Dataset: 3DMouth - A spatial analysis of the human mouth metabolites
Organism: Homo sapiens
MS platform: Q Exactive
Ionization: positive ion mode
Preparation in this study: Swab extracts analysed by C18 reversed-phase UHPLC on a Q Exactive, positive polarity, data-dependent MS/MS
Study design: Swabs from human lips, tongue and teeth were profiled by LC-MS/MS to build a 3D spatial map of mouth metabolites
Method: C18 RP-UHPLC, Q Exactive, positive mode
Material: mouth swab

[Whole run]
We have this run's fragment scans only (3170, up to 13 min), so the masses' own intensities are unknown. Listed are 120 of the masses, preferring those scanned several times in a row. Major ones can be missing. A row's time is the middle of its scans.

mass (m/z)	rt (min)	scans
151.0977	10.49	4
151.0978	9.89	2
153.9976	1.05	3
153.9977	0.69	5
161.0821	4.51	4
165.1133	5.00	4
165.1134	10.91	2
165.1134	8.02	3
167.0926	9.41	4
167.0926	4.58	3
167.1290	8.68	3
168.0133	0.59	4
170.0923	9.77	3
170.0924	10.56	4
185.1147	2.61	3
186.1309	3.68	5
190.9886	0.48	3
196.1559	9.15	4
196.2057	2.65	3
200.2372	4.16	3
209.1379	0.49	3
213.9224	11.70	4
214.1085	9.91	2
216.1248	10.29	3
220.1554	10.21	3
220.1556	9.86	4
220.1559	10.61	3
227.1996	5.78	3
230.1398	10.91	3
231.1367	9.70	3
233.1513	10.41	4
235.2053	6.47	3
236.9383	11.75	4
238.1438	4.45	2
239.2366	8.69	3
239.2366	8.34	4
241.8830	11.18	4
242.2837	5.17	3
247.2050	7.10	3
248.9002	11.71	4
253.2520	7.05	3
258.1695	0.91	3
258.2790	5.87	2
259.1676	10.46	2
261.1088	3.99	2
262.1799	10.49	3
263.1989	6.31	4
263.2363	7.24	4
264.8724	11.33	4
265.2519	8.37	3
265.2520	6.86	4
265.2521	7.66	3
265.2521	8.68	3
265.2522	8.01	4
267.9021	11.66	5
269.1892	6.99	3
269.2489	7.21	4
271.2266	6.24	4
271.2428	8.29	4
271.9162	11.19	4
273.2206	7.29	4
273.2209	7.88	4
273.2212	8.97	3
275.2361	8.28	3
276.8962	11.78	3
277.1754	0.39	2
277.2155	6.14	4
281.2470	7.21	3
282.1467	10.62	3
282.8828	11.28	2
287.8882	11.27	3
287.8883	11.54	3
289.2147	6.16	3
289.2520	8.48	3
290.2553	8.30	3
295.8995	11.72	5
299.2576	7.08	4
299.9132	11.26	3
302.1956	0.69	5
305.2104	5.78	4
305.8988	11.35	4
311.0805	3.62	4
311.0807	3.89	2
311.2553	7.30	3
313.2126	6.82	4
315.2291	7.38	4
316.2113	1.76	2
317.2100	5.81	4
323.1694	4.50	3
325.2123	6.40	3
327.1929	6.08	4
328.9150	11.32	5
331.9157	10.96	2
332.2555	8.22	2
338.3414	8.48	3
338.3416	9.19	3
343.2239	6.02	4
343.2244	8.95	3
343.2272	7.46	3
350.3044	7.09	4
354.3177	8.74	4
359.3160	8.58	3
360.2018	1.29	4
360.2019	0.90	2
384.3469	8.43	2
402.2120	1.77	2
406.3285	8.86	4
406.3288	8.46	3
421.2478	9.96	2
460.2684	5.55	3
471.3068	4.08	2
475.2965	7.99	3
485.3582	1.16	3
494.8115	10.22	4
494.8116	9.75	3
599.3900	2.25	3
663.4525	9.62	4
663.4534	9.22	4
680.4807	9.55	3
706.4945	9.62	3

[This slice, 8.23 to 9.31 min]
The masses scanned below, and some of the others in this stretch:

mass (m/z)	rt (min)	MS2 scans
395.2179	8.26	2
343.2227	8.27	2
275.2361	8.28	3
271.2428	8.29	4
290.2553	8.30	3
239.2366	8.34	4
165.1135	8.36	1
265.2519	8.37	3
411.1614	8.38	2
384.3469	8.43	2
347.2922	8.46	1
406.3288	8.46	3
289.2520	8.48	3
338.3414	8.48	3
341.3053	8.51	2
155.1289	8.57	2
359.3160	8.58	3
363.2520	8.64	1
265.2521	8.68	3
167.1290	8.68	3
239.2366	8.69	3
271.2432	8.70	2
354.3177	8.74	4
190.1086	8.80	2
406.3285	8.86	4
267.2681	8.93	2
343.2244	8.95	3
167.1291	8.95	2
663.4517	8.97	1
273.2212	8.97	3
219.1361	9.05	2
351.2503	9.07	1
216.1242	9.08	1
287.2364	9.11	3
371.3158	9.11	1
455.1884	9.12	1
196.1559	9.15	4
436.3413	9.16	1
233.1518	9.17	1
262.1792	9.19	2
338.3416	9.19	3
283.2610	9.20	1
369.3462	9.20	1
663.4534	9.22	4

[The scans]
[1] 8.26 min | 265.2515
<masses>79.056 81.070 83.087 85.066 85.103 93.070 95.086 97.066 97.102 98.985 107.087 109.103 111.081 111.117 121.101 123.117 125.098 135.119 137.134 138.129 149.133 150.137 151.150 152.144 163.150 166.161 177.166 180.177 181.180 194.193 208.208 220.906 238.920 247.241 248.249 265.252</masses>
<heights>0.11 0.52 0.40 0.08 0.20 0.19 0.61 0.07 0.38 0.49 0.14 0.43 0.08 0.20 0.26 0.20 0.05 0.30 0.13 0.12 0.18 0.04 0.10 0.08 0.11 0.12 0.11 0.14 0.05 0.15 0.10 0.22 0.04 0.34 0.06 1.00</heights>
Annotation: Losses from the precursor: H2O to 247.241. Low-mass fragments fit 149.133 C11H17+, 123.117 C9H15+, 121.101 C9H13+, 111.117 C8H15+, 111.081 C7H11O+, 97.102 C7H13+, 97.066 C6H9O+, 95.086 C7H11+, 93.070 C7H9+, 81.070 C6H9+.

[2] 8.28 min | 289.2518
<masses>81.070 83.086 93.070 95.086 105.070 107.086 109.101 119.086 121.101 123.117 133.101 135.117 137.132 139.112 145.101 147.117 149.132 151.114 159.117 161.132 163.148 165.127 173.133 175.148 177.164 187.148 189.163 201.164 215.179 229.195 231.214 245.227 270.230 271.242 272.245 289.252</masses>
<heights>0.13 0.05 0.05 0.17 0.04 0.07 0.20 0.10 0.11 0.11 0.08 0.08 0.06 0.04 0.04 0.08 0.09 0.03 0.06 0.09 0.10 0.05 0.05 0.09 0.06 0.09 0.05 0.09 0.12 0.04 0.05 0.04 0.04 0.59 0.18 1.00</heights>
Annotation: Losses from the precursor: H2O to 271.242. Low-mass fragments fit 173.133 C13H17+, 163.148 C12H19+, 161.132 C12H17+, 159.117 C12H15+, 149.132 C11H17+, 147.117 C11H15+, 145.101 C11H13+, 137.132 C10H17+, 135.117 C10H15+, 133.101 C10H13+, 123.117 C9H15+, 121.101 C9H13+, 119.086 C9H11+, 109.101 C8H13+, 107.086 C8H11+, 105.070 C8H9+, 95.086 C7H11+, 93.070 C7H9+, 83.086 C6H11+, 81.070 C6H9+.

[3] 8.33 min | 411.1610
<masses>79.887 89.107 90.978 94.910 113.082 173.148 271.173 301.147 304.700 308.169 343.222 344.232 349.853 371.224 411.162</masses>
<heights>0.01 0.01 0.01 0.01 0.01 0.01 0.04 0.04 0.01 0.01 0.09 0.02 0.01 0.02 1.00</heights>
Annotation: Ion formula probably C18H28NaO9+. This ion alone may not settle the call.

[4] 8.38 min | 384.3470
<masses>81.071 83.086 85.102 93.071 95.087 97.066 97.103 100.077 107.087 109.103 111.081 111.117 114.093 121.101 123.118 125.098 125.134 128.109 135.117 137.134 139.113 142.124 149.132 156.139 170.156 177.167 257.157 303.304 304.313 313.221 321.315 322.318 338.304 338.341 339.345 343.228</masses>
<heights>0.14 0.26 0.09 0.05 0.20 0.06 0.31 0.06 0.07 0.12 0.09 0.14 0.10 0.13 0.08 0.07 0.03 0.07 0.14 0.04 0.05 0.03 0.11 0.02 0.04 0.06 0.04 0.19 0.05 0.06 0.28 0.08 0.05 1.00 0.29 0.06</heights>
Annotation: The ion is C23H46NO3+. This scan alone may not settle the call.

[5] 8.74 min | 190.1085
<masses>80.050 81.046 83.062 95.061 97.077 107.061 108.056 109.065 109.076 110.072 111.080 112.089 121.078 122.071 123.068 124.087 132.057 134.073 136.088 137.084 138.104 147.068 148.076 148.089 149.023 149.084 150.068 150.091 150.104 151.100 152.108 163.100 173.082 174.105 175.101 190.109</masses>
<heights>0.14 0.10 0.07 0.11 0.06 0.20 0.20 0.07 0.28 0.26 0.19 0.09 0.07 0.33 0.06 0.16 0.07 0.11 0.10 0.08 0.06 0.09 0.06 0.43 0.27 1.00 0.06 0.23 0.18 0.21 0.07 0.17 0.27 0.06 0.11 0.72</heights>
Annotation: The ion is C9H12N5+. This scan alone may not settle the call.

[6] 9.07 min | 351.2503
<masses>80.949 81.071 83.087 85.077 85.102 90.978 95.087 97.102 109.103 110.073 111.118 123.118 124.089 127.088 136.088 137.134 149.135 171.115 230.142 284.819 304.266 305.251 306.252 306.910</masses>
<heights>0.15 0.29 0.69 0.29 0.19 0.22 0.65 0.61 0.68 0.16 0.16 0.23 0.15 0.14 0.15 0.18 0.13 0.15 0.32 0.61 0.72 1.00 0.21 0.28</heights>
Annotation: Low-mass fragments fit 123.118 C9H15+, 111.118 C8H15+.

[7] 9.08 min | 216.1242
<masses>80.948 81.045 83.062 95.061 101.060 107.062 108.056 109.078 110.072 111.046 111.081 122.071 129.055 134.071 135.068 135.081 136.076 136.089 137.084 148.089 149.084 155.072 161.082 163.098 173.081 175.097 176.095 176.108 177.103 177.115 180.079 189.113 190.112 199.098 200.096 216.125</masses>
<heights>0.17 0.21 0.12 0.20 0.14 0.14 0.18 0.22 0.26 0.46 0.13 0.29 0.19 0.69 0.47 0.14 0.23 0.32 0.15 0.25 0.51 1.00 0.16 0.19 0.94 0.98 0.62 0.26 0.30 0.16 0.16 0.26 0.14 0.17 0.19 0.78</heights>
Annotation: Ion formula probably C11H14N5+. The call may need more than this one scan.

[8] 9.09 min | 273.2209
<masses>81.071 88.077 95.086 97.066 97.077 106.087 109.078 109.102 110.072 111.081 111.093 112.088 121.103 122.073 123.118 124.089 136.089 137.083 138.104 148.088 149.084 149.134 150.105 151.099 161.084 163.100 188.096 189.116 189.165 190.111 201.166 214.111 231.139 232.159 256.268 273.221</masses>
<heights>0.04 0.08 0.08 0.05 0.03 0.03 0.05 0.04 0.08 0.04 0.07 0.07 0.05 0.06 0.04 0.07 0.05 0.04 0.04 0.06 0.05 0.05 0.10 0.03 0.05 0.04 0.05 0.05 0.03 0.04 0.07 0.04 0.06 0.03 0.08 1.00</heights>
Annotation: Ion formula probably C19H29O+. This scan alone may not settle the call.

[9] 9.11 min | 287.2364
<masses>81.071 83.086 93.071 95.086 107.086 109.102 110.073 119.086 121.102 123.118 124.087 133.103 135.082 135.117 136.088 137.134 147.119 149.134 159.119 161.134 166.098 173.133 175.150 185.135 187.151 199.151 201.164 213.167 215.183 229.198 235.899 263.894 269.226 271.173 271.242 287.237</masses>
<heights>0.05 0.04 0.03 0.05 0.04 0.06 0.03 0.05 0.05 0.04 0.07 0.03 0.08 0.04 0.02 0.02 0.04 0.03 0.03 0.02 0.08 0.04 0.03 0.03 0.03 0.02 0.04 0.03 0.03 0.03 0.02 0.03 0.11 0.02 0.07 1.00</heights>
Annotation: The ion is C20H31O+.

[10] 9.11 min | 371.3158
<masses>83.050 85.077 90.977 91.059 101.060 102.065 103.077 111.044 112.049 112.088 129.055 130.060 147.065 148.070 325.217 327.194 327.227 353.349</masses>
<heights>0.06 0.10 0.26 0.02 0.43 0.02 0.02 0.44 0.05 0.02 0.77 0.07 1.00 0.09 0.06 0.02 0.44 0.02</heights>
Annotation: Likely Di(2-ethylhexyl) adipate, CCCCC(CC)COC(=O)CCCCC(=O)OCC(CC)CCCC (C22H42O4, [M+H]+). This scan alone may not settle the call. Confidence 0.80.
Ranked candidates for C22H42O4 [M+H]+: Di(2-ethylhexyl) adipate, CCCCC(CC)COC(=O)CCCCC(=O)OCC(CC)CCCC 80%; something else 20%
Peaks: 147.065 = C6H11O4+; 129.055 = C6H9O3+; 111.044 = C6H7O2+; 101.060 = C5H9O2+; 83.050 = C5H7O+

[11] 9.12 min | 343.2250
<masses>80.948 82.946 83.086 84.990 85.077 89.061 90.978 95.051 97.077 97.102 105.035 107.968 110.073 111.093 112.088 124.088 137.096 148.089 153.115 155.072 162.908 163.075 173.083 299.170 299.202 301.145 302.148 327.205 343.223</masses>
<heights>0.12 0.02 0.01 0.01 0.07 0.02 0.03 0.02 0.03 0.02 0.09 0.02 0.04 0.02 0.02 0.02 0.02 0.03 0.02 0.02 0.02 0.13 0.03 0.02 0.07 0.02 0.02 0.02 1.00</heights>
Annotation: Low-mass fragments fit 111.093 C6H11N2+, 97.077 C5H9N2+, 83.086 C6H11+.

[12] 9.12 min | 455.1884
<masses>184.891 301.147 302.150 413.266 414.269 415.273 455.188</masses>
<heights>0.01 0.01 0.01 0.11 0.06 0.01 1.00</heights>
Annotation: The ion is C20H32NaO10+. This ion alone may not settle the call.

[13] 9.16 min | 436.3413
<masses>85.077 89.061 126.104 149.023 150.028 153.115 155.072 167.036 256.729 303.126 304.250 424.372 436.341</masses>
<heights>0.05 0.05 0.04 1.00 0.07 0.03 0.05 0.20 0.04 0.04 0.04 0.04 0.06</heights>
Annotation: The ion is C26H46NO4+. This scan alone may not settle the call. Confidence 0.94.
Peaks: 436.341 = precursor; 149.023 = C8H5O3+

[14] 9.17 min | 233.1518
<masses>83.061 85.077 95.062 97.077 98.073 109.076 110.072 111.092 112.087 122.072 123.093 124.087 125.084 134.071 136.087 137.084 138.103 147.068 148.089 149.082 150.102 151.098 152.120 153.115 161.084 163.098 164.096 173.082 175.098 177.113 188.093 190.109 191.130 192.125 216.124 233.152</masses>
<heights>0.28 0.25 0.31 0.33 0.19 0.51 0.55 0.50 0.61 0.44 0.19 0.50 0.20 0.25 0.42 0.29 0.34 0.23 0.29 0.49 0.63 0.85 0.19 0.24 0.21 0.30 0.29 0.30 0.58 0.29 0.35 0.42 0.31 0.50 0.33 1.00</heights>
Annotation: Ion formula probably C11H17N6+. This ion alone may not settle the call. Confidence 0.80.
Peaks: 233.152 = precursor; 216.124 = C11H14N5+; 192.125 = C9H14N5+; 191.130 = C10H15N4+; 190.109 = C9H12N5+; 175.098 = C9H11N4+; 163.098 = C8H11N4+; 151.098 = C7H11N4+; 150.102 = C8H12N3+; 149.082 = C7H9N4+; 147.068 = C7H7N4+; 138.103 = C7H12N3+; 136.087 = C7H10N3+; 134.071 = C7H8N3+; 125.084 = C5H9N4+; 124.087 = C6H10N3+; 123.093 = C7H11N2+; 122.072 = C6H8N3+; 112.087 = C5H10N3+; 111.092 = C6H11N2+; 110.072 = C5H8N3+; 109.076 = C6H9N2+; 98.073 = C4H8N3+; 97.077 = C5H9N2+; 83.061 = C4H7N2+

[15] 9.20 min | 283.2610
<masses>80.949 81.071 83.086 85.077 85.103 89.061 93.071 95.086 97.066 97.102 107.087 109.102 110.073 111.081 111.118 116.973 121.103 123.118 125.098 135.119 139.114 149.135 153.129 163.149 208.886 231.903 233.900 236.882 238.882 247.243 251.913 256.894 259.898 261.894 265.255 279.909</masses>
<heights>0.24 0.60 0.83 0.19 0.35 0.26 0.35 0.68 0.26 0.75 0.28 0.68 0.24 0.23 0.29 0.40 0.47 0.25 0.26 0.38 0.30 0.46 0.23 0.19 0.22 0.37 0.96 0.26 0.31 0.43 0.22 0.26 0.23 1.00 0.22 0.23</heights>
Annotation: Low-mass fragments fit 83.086 C6H11+.

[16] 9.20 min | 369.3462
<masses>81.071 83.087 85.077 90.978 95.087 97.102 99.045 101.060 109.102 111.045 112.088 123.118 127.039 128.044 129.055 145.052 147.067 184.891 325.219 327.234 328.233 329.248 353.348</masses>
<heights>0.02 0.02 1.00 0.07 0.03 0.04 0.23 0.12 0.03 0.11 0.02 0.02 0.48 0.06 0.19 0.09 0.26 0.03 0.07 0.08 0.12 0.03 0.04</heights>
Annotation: Low-mass fragments fit 147.067 C7H7N4+, 111.045 C6H7O2+, 101.060 C5H9O2+, 99.045 C5H7O2+, 85.077 C4H9N2+.

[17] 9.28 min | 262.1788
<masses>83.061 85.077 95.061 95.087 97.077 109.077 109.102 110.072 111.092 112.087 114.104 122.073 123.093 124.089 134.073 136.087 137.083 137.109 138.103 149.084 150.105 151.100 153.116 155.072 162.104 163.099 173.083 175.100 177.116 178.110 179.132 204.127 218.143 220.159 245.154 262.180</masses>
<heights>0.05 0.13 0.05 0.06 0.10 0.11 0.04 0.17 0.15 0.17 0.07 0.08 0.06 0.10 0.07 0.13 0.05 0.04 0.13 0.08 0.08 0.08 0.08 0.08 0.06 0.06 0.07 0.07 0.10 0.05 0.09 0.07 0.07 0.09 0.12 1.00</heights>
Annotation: Ion formula probably C16H24NO2+. This scan alone may not settle the call.

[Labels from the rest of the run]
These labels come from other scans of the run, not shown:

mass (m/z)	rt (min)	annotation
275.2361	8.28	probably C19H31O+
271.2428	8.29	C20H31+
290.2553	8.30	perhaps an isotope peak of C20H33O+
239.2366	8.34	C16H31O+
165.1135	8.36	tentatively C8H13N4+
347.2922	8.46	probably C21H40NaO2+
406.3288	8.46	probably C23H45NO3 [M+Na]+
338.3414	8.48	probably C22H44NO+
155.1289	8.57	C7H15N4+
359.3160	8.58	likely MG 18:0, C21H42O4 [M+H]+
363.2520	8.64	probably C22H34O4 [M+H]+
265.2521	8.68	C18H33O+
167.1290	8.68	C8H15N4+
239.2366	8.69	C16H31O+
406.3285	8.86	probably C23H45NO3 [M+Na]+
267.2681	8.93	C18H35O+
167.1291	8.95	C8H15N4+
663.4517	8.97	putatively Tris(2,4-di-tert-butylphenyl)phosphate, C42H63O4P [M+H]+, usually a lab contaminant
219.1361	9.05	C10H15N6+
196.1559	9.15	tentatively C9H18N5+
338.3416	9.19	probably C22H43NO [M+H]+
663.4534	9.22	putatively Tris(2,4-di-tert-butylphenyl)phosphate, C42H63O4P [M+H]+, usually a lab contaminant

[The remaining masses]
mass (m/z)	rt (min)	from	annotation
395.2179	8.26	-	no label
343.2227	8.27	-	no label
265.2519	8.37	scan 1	no label
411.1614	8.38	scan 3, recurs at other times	tentatively C18H28NaO9+ (perhaps background, or a peak's tail)
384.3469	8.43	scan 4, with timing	probably [M+H]+ of the molecule that gives 406.3288 (C23H45NO3)
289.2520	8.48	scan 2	no label
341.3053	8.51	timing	probably [M+H-H2O]+ of the molecule that gives 359.3160 (likely MG 18:0)
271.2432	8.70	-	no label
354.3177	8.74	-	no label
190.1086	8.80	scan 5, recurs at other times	probably C9H12N5+ (perhaps background, or a peak's tail)
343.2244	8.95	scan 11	no label
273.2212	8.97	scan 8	tentatively C19H29O+
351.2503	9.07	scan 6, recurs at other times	no label (perhaps background, or a peak's tail)
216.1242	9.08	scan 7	tentatively C11H14N5+
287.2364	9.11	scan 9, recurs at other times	probably C20H31O+ (perhaps background, or a peak's tail)
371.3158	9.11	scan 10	likely Di(2-ethylhexyl) adipate, C22H42O4 [M+H]+, usually a lab contaminant
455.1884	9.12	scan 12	probably C20H32NaO10+
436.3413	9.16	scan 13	probably C26H46NO4+
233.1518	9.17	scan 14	tentatively C11H17N6+
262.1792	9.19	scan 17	tentatively C16H24NO2+
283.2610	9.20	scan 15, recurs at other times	no label (perhaps background, or a peak's tail)
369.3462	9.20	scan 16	no label

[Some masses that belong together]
- At 8.46 min, 2 masses probably come from one molecule, C23H45NO3: 406.3288 [M+Na]+ and 384.3469 [M+H]+.
- At 8.58 min, 2 masses probably come from one molecule, likely MG 18:0 (C21H42O4): 359.3160 [M+H]+ and 341.3053 [M+H-H2O]+.